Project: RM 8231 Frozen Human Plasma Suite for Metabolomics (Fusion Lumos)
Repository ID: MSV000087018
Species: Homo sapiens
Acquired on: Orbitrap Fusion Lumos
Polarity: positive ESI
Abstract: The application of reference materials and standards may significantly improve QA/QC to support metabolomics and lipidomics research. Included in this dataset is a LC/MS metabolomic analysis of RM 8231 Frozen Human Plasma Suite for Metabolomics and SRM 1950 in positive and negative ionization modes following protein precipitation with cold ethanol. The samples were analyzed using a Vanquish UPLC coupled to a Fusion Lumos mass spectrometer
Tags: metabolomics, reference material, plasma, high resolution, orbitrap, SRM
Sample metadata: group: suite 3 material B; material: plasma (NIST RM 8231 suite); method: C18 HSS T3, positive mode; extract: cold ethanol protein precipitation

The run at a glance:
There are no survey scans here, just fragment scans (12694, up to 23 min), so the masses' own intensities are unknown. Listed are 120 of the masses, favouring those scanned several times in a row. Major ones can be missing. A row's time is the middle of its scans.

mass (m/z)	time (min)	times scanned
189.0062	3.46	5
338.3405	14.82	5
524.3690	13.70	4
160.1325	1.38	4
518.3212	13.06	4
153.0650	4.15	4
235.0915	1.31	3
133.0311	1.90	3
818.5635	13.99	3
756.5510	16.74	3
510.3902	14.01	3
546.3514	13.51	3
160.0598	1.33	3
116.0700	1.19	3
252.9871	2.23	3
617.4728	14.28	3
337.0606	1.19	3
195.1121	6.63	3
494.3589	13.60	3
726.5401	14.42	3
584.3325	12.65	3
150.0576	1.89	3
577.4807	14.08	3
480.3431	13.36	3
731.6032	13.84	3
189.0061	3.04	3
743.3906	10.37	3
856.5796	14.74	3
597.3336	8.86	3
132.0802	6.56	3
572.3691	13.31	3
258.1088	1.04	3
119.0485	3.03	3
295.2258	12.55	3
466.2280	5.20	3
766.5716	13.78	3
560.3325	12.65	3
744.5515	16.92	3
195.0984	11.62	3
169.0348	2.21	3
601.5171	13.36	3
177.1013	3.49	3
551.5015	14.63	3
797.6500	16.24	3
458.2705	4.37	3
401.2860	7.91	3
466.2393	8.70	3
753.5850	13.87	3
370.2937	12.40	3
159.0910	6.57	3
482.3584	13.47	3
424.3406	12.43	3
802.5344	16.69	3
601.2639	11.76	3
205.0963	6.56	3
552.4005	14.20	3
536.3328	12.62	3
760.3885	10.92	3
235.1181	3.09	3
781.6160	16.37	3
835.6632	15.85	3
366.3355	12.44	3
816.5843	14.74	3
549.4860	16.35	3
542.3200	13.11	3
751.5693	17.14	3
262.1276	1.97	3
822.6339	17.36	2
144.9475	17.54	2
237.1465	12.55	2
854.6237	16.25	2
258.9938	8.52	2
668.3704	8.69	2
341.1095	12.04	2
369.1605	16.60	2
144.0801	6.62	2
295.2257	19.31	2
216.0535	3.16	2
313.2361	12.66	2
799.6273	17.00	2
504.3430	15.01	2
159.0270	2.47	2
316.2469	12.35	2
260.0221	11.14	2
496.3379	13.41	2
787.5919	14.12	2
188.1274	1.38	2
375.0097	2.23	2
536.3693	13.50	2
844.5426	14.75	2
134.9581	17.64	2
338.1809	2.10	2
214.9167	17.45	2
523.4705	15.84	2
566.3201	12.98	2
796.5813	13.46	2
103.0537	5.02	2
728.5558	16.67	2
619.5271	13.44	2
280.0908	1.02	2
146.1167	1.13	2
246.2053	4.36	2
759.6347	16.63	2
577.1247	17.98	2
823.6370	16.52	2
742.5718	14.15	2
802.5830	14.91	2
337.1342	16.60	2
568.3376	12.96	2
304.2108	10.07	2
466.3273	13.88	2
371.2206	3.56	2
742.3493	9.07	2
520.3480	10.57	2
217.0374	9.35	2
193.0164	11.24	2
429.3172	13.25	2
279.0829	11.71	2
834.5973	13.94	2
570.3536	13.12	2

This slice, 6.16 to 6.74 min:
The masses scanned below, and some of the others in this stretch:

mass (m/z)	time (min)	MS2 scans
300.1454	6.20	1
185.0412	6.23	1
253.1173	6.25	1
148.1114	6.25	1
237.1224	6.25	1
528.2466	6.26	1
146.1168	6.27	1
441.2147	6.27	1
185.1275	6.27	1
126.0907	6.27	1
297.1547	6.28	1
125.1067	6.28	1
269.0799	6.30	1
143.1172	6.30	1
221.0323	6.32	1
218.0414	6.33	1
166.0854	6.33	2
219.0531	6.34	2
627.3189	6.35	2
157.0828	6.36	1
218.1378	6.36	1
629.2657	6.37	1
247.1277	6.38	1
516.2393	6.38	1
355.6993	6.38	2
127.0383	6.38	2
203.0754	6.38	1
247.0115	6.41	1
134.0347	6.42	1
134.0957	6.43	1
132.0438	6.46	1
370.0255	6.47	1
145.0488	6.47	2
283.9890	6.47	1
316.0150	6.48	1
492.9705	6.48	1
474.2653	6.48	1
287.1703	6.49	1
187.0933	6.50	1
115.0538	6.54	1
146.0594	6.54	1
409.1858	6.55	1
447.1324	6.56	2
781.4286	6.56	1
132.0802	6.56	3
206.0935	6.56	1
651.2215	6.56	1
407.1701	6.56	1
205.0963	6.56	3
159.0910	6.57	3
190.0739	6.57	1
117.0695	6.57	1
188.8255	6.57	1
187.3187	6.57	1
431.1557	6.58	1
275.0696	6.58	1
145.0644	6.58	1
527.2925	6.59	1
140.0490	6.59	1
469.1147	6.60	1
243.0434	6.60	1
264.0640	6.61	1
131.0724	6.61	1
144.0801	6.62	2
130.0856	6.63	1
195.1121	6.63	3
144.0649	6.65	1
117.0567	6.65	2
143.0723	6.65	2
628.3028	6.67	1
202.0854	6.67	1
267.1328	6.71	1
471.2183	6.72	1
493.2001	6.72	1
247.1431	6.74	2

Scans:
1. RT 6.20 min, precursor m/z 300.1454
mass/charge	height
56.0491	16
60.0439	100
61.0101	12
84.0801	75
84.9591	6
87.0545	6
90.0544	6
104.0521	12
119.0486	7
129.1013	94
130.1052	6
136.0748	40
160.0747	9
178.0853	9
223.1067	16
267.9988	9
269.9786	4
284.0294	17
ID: Small ions: 136.0748 C8H10NO+, 129.1013 C6H13N2O+, 90.0544 C3H8NO2+, 87.0545 C3H7N2O+, 84.0801 C5H10N+, 60.0439 C2H6NO+, 56.0491 C3H6N+. Possible markers: 136.0748 (tyrosine immonium), 84.0801 (lysine or pipecolate immonium). Formula candidates: C14H23ClN3O2+, score 0.10.

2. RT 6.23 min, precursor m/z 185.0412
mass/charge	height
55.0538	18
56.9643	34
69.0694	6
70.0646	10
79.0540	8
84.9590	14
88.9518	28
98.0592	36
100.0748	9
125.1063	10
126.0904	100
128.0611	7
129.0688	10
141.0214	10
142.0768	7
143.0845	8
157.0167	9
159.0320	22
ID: Small ions: 55.0538 C4H7+.

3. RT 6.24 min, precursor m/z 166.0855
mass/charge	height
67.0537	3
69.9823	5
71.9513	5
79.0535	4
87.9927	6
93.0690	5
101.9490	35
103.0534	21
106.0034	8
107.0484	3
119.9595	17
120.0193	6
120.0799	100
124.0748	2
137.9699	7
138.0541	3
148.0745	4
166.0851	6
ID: Tentatively Phenylalanine, NC(Cc1ccccc1)C(=O)O (C9H11NO2, [M+H]+).
Peak assignments:
- 93.0690 C7H9+ (C2H3NO2 lost)
- 103.0534 C8H7+ (CH5NO2 lost)
- 120.0799 C8H10N+ (CH2O2 lost)
- 166.0851 C9H12NO2+ precursor
Ranked candidates for C9H11NO2 [M+H]+:
- Phenylalanine, NC(Cc1ccccc1)C(=O)O (0.60)
- something else (0.40)

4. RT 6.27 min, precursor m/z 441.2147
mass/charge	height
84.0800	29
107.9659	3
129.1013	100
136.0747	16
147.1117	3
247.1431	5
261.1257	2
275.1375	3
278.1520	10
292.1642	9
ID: Tentatively Tyr-Lys-Met, CSCCC(NC(=O)C(CCCCN)NC(=O)C(N)Cc1ccc(O)cc1)C(=O)O or a related isomer (C20H32N4O5S, [M+H]+). Class: Polypeptides.
Peak assignments:
- 84.0800 C5H10N+
- 129.1013 C6H13N2O+
- 136.0747 C8H10NO+
- 247.1431 C14H19N2O2+ (C6H14N2O3S lost)
- 292.1642 C15H22N3O3+ (C5H11NO2S lost)

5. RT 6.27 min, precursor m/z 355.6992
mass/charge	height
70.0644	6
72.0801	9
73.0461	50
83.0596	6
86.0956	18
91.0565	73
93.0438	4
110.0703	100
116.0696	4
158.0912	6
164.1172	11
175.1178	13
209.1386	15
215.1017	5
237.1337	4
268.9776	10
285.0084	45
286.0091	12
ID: Small ions: 110.0703 C5H8N3+, 86.0956 C5H12N+, 83.0596 C4H7N2+, 72.0801 C4H10N+, 70.0644 C4H8N+. Possible markers: 110.0703 (histidine immonium), 86.0956 (leucine or isoleucine immonium).

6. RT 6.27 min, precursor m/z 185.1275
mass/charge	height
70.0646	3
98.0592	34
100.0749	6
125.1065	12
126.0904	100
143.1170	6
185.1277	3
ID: Likely N-[3-(2-oxopyrrolidin-1-yl)propyl]acetamide, CC(=O)NCCCN1CCCC1=O (C9H16N2O2, [M+H]+). Class: Pyrrolidines.
Peak assignments:
- 98.0592 C5H8NO+ (C4H9NO lost)
- 100.0749 C5H10NO+ (C4H7NO lost)
- 125.1065 C7H13N2+ (C2H4O2 lost)
- 126.0904 C7H12NO+ (C2H5NO lost)
- 143.1170 C7H15N2O+ (C2H2O lost)
- 185.1277 C9H17N2O2+ precursor
Ranked candidates for C9H16N2O2 [M+H]+:
- N-[3-(2-oxopyrrolidin-1-yl)propyl]acetamide, CC(=O)NCCCN1CCCC1=O (0.78)
- something else (0.22)

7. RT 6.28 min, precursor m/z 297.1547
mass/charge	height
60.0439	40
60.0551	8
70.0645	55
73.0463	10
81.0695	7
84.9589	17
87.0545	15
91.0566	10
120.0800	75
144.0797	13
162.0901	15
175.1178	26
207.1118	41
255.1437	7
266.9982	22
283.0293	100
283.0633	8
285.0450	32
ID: Small ions: 144.0797 C10H10N+, 120.0800 C8H10N+, 87.0545 C3H7N2O+, 81.0695 C6H9+, 70.0645 C4H8N+, 60.0439 C2H6NO+. Possible markers: 120.0800 (phenylalanine immonium), 70.0645 (proline immonium).

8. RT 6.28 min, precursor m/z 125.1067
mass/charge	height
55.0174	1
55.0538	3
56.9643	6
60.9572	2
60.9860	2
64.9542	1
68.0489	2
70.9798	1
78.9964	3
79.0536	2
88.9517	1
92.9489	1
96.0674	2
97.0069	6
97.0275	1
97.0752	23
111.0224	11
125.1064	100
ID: Best ion formula, uncertain: C7H13N2+. May be an in-source fragment.
Peak assignments:
- 55.0538 C4H7+ (C3H6N2 lost)
- 68.0489 C4H6N+ (C3H7N lost)
- 79.0536 C6H7+ (CH6N2 lost)
- 97.0752 C5H9N2+ (C2H4 lost)
- 125.1064 C7H13N2+ precursor

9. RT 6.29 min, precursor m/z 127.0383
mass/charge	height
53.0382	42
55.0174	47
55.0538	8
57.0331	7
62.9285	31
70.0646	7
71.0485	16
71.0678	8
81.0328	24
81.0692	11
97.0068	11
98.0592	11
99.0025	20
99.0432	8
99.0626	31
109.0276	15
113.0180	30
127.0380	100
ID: Neutral losses: H2O to 109.0276, CO to 99.0432, CH2O2 to 81.0328, C2H2O3 to 53.0382. Small ions: 109.0276 C6H5O2+, 99.0432 C5H7O2+, 81.0328 C5H5O+, 71.0485 C4H7O+, 57.0331 C3H5O+, 55.0538 C4H7+, 55.0174 C3H3O+, 53.0382 C4H5+.

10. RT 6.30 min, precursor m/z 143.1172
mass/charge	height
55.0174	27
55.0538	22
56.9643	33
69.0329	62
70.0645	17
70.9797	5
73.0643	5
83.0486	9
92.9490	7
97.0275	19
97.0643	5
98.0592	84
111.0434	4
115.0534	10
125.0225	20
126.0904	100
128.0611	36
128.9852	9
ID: Tentatively 1-(3-aminopropyl)pyrrolidin-2-one, NCCCN1CCCC1=O (C7H14N2O, [M+H]+).
Peak assignments:
- 55.0174 C3H3O+ (C4H12N2 lost)
- 55.0538 C4H7+ (C3H8N2O lost)
- 69.0329 C4H5O+ (C3H10N2 lost)
- 70.0645 C4H8N+ (C3H7NO lost)
- 73.0643 C4H9O+ (C3H6N2 lost)
- 83.0486 C5H7O+ (C2H8N2 lost)
- 97.0643 C6H9O+ (CH6N2 lost)
- 98.0592 C5H8NO+ (C2H7N lost)
- 126.0904 C7H12NO+ (NH3 lost)
Ranked candidates for C7H14N2O [M+H]+:
- 1-(3-aminopropyl)pyrrolidin-2-one, NCCCN1CCCC1=O (0.64)
- something else (0.36)

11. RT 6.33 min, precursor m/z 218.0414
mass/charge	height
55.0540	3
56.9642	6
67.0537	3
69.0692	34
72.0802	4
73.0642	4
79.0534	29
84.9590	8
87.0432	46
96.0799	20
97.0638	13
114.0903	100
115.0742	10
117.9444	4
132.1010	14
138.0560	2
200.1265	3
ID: Ion formula C9H9NNaO4+; adduct and structure open. Another ion of the same compound would help confirm this. Some main peaks are unassigned, so the spectrum may be mixed.

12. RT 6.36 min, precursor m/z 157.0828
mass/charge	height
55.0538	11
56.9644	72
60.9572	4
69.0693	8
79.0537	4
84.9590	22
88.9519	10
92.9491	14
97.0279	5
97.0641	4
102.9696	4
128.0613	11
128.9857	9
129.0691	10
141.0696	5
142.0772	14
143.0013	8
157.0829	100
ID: Best ion formula, uncertain: C6H14NaO3+. Some main peaks are unassigned, so the spectrum may be mixed.

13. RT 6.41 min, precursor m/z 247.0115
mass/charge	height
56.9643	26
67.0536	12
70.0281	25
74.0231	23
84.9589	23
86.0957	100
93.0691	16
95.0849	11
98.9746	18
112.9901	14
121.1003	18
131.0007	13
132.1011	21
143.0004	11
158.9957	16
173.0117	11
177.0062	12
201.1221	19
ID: Likely calcium adduct ion: CaC7H11O7+.

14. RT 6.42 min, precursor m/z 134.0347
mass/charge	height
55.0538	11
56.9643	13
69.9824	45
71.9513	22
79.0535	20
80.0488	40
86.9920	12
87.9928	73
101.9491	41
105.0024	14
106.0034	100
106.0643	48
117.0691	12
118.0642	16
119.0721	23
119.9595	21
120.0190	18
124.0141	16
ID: Neutral losses: C2H4 to 106.0034, C2H6O to 87.9928. Small ions: 79.0535 C6H7+, 55.0538 C4H7+.

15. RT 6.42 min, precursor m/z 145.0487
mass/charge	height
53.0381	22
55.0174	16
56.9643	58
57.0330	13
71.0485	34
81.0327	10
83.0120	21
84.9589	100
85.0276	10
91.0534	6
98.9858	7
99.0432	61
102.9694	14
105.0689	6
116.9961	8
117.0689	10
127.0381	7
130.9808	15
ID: Ion formula C6H9O4+; adduct and structure open.
Peak assignments:
- 53.0381 C4H5+ (C2H4O4 lost)
- 55.0174 C3H3O+ (C3H6O3 lost)
- 57.0330 C3H5O+ (C3H4O3 lost)
- 71.0485 C4H7O+ (C2H2O3 lost)
- 81.0327 C5H5O+ (CH2O2 + H2O lost)
- 83.0120 C4H3O2+ (C2H6O2 lost)
- 85.0276 C4H5O2+ (C2H4O2 lost)
- 99.0432 C5H7O2+ (CH2O2 lost)
- 127.0381 C6H7O3+ (H2O lost)

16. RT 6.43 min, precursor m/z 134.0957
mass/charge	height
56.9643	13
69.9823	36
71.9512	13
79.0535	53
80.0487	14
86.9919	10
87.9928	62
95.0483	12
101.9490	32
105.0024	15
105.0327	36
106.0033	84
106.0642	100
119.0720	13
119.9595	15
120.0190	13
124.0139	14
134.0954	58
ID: Ion formula C9H12N+; adduct and structure open.

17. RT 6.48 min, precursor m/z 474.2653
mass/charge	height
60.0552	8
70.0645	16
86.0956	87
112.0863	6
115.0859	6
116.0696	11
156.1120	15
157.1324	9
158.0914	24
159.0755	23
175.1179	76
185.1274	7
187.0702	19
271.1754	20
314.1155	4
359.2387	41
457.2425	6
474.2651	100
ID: Small ions: 159.0755 C6H11N2O3+, 158.0914 C6H12N3O2+, 157.1324 C8H17N2O+, 156.1120 C7H14N3O+, 116.0696 C5H10NO2+, 115.0859 C5H11N2O+, 112.0863 C5H10N3+, 86.0956 C5H12N+, 70.0645 C4H8N+. Possible markers: 86.0956 (leucine or isoleucine immonium), 70.0645 (proline immonium). Formula candidates: C19H36N7O7+, score 0.24.

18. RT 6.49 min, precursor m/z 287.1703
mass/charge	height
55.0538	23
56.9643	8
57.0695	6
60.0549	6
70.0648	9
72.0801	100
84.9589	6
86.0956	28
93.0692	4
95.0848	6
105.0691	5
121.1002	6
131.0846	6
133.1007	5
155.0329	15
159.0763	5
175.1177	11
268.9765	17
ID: Small ions: 131.0846 C10H11+, 121.1002 C9H13+, 86.0956 C5H12N+, 72.0801 C4H10N+, 70.0648 C4H8N+, 57.0695 C4H9+, 55.0538 C4H7+. Possible markers: 86.0956 (leucine or isoleucine immonium). Formula candidates: C12H23N4O4+, score 0.34.

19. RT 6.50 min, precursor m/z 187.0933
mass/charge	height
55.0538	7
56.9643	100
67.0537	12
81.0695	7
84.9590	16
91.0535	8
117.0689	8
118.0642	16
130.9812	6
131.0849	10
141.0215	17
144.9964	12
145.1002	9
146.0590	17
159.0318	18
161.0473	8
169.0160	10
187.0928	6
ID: Small ions: 118.0642 C8H8N+.

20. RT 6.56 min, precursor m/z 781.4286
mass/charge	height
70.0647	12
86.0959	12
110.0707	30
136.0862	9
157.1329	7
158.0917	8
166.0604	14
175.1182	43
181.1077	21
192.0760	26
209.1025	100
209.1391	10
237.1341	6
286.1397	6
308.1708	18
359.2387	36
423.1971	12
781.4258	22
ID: Small ions: 158.0917 C6H12N3O2+, 157.1329 C8H17N2O+, 136.0862 C7H10N3+, 110.0707 C5H8N3+, 86.0959 C5H12N+, 70.0647 C4H8N+. Possible markers: 110.0707 (histidine immonium).

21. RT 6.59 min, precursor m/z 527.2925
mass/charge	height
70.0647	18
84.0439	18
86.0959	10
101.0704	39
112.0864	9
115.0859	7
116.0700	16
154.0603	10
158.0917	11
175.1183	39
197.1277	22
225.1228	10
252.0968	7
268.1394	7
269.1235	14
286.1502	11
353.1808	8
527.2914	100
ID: Small ions: 158.0917 C6H12N3O2+, 154.0603 C6H8N3O2+, 116.0700 C5H10NO2+, 115.0859 C5H11N2O+, 112.0864 C5H10N3+, 101.0704 C4H9N2O+, 86.0959 C5H12N+, 84.0439 C4H6NO+, 70.0647 C4H8N+. Possible markers: 86.0959 (leucine or isoleucine immonium), 84.0439 (glutamate or glutamine fragment), 70.0647 (proline immonium).

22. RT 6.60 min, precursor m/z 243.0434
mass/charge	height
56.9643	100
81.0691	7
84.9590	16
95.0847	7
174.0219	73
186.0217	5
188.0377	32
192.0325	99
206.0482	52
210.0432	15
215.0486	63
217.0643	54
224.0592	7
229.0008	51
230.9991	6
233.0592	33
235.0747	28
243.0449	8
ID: Likely calcium adduct ion: CaC11H11N2O2+.

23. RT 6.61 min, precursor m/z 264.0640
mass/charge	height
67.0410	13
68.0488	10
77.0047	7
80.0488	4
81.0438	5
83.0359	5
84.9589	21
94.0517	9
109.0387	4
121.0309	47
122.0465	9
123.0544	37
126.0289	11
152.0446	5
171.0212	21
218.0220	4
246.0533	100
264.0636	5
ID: Tentatively [1-(2-ethylsulfonylethyl)-5-nitroimidazol-2-yl]methanol, CCS(=O)(=O)CCn1c([N+](=O)[O-])cnc1CO (C8H13N3O5S, [M+H]+). Class: Azoles.
Peak assignments:
- 68.0488 C4H6N+ (C4H8N2O5S lost)
- 77.0047 C2H5OS+ (C6H9N3O4 lost)
- 80.0488 C5H6N+ (C3H8N2O5S lost)
- 81.0438 C4H5N2+ (C4H9NO5S lost)
- 109.0387 C5H5N2O+ (C3H9NO4S lost)
- 121.0309 C4H9O2S+ (C4H5N3O3 lost)
- 123.0544 C6H7N2O+ (C2H7NO4S lost)
- 126.0289 C4H4N3O2+ (C4H10O3S lost)
- 152.0446 C6H6N3O2+
- 171.0212 C6H7N2O2S+ (C2H7NO3 lost)
- 218.0220 C6H8N3O4S+ (C2H6O lost)
- 246.0533 C8H12N3O4S+ (H2O lost)
- 264.0636 C8H14N3O5S+ precursor
Ranked candidates for C8H13N3O5S [M+H]+:
- [1-(2-ethylsulfonylethyl)-5-nitroimidazol-2-yl]methanol, CCS(=O)(=O)CCn1c([N+](=O)[O-])cnc1CO (0.54)
- CCS(=O)(=O)CCn1cc([N+](=O)[O-])nc1CO (in silico) (0.04)
- something else (0.42)

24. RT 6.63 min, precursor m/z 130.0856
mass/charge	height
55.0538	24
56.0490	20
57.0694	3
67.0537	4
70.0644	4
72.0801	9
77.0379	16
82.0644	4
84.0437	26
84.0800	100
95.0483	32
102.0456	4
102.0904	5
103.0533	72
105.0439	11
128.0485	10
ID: Likely formula C6H11NO2 ([M+H]+, ion C6H12NO2+).
Peak assignments:
- 55.0538 C4H7+ (C2H5NO2 lost)
- 56.0490 C3H6N+ (C3H6O2 lost)
- 67.0537 C5H7+ (CH5NO2 lost)
- 72.0801 C4H10N+ (C2H2O2 lost)
- 77.0379 C6H5+ (2 H2O + NH3 lost)
- 84.0437 C4H6NO+ (C2H6O lost)
- 84.0800 C5H10N+ (CH2O2 lost)
- 95.0483 C6H7O+ (H2O + NH3 lost)
- 102.0904 C5H12NO+ (CO lost)

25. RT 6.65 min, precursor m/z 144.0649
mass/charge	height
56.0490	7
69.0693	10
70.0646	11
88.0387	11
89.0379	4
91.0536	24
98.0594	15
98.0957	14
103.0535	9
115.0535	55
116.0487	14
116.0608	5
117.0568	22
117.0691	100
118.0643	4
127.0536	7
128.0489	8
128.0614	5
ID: Ion formula C6H10NO3+; adduct and structure open. A better scan would help confirm this.

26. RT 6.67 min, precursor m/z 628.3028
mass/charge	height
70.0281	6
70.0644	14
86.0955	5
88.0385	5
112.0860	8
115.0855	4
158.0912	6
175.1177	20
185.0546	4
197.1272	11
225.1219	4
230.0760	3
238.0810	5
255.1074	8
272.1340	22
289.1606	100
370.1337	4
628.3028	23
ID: Small ions: 158.0912 C6H12N3O2+, 112.0860 C5H10N3+, 70.0644 C4H8N+, 70.0281 C3H4NO+.

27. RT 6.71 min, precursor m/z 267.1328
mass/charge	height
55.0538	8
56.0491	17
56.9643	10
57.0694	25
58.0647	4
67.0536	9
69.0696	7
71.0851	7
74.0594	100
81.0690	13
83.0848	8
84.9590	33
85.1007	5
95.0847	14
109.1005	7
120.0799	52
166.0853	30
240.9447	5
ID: [M+H]+ of C13H18N2O4; probably H-Thr-Phe-OH, CC(O)C(N)C(=O)NC(Cc1ccccc1)C(=O)O or a near isomer. Class: Carboxylic acids and derivatives.
Peak assignments:
- 55.0538 C4H7+
- 56.0491 C3H6N+
- 57.0694 C4H9+
- 58.0647 C3H8N+
- 67.0536 C5H7+
- 69.0696 C5H9+ (C8H10N2O4 lost)
- 71.0851 C5H11+ (C8H8N2O4 lost)
- 74.0594 C3H8NO+ (C10H11NO3 lost)
- 81.0690 C6H9+ (C7H10N2O4 lost)
- 83.0848 C6H11+ (C7H8N2O4 lost)
- 85.1007 C6H13+ (C7H6N2O4 lost)
- 95.0847 C7H11+ (C6H8N2O4 lost)
- 109.1005 C8H13+ (C5H6N2O4 lost)
- 120.0799 C8H10N+ (C5H9NO4 lost)
- 166.0853 C9H12NO2+ (C4H7NO2 lost)

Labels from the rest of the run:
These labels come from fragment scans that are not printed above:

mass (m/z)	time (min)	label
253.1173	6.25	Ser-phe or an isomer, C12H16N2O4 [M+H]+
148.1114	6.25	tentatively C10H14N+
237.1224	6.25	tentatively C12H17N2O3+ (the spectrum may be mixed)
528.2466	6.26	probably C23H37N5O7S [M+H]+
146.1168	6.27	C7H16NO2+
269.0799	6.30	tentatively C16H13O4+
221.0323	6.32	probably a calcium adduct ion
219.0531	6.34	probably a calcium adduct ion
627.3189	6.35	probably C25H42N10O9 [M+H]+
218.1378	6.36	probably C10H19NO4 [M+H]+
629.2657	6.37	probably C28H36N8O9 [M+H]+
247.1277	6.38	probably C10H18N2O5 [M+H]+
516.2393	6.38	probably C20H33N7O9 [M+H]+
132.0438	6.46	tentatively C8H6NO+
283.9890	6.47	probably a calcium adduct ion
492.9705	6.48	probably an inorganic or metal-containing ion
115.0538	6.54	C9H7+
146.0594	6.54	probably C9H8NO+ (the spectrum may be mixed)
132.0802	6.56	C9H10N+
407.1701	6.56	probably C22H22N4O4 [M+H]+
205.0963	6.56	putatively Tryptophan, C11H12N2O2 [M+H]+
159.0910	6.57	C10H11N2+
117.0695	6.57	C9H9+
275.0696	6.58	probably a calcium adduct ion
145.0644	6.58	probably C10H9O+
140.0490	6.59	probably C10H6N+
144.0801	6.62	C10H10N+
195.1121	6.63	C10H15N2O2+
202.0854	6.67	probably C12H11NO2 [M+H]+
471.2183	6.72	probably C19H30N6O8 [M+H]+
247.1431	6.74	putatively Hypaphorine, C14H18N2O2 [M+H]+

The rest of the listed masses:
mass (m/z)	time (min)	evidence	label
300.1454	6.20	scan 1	no label
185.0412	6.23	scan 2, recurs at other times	no label (perhaps background, or a peak's tail)
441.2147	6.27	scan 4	tentatively Tyr-Lys-Met or an isomer, C20H32N4O5S [M+H]+
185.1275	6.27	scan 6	likely N-[3-(2-oxopyrrolidin-1-yl)propyl]acetamide, C9H16N2O2 [M+H]+
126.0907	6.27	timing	probably [M+H-NH3]+ of the molecule that gives 143.1172 (tentatively 1-(3-aminopropyl)pyrrolidin-2-one)
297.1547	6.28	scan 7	no label
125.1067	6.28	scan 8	tentatively C7H13N2+
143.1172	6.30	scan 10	tentatively 1-(3-aminopropyl)pyrrolidin-2-one, C7H14N2O [M+H]+
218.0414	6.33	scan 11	probably C9H9NNaO4+ (the spectrum may be mixed)
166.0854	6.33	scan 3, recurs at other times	tentatively Phenylalanine, C9H11NO2 [M+H]+ (perhaps background, or a peak's tail)
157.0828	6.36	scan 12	tentatively C6H14NaO3+ (the spectrum may be mixed)
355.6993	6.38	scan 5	no label
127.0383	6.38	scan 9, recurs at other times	no label (perhaps background, or a peak's tail)
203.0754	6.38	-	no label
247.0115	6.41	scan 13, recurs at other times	probably a calcium adduct ion (perhaps background, or a peak's tail)
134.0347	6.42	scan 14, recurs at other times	no label (perhaps background, or a peak's tail)
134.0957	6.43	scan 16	probably C9H12N+
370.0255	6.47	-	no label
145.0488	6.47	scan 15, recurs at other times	C6H9O4+ (perhaps background, or a peak's tail)
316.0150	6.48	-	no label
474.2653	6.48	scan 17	no label
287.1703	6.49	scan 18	no label
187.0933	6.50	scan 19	no label
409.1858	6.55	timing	probably [2M+H]+ of the molecule that gives 205.0963 (putatively Tryptophan)
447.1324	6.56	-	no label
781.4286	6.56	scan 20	no label
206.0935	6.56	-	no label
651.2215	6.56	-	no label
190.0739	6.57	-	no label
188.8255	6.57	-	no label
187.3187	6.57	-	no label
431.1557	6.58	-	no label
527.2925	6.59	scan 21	no label
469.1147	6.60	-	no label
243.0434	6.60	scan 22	probably a calcium adduct ion
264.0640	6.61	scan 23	tentatively [1-(2-ethylsulfonylethyl)-5-nitroimidazol-2-yl]methanol, C8H13N3O5S [M+H]+
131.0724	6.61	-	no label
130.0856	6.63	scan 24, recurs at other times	probably C6H11NO2 [M+H]+ (perhaps background, or a peak's tail)
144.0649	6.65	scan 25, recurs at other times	probably C6H10NO3+ (perhaps background, or a peak's tail)
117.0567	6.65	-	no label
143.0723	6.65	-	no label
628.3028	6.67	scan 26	no label
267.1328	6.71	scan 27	likely H-Thr-Phe-OH or an isomer, C13H18N2O4 [M+H]+
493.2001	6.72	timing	probably [M+Na]+ of the molecule that gives 471.2183 (C19H30N6O8)

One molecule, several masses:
- At 6.30 min, 2 masses probably come from one molecule, tentatively 1-(3-aminopropyl)pyrrolidin-2-one (C7H14N2O): 143.1172 [M+H]+ and 126.0907 [M+H-NH3]+.
- At 6.56 min, 2 masses probably come from one molecule, putatively Tryptophan (C11H12N2O2): 205.0963 [M+H]+ and 409.1858 [2M+H]+.
- At 6.72 min, 2 masses probably come from one molecule, C19H30N6O8: 471.2183 [M+H]+ and 493.2001 [M+Na]+.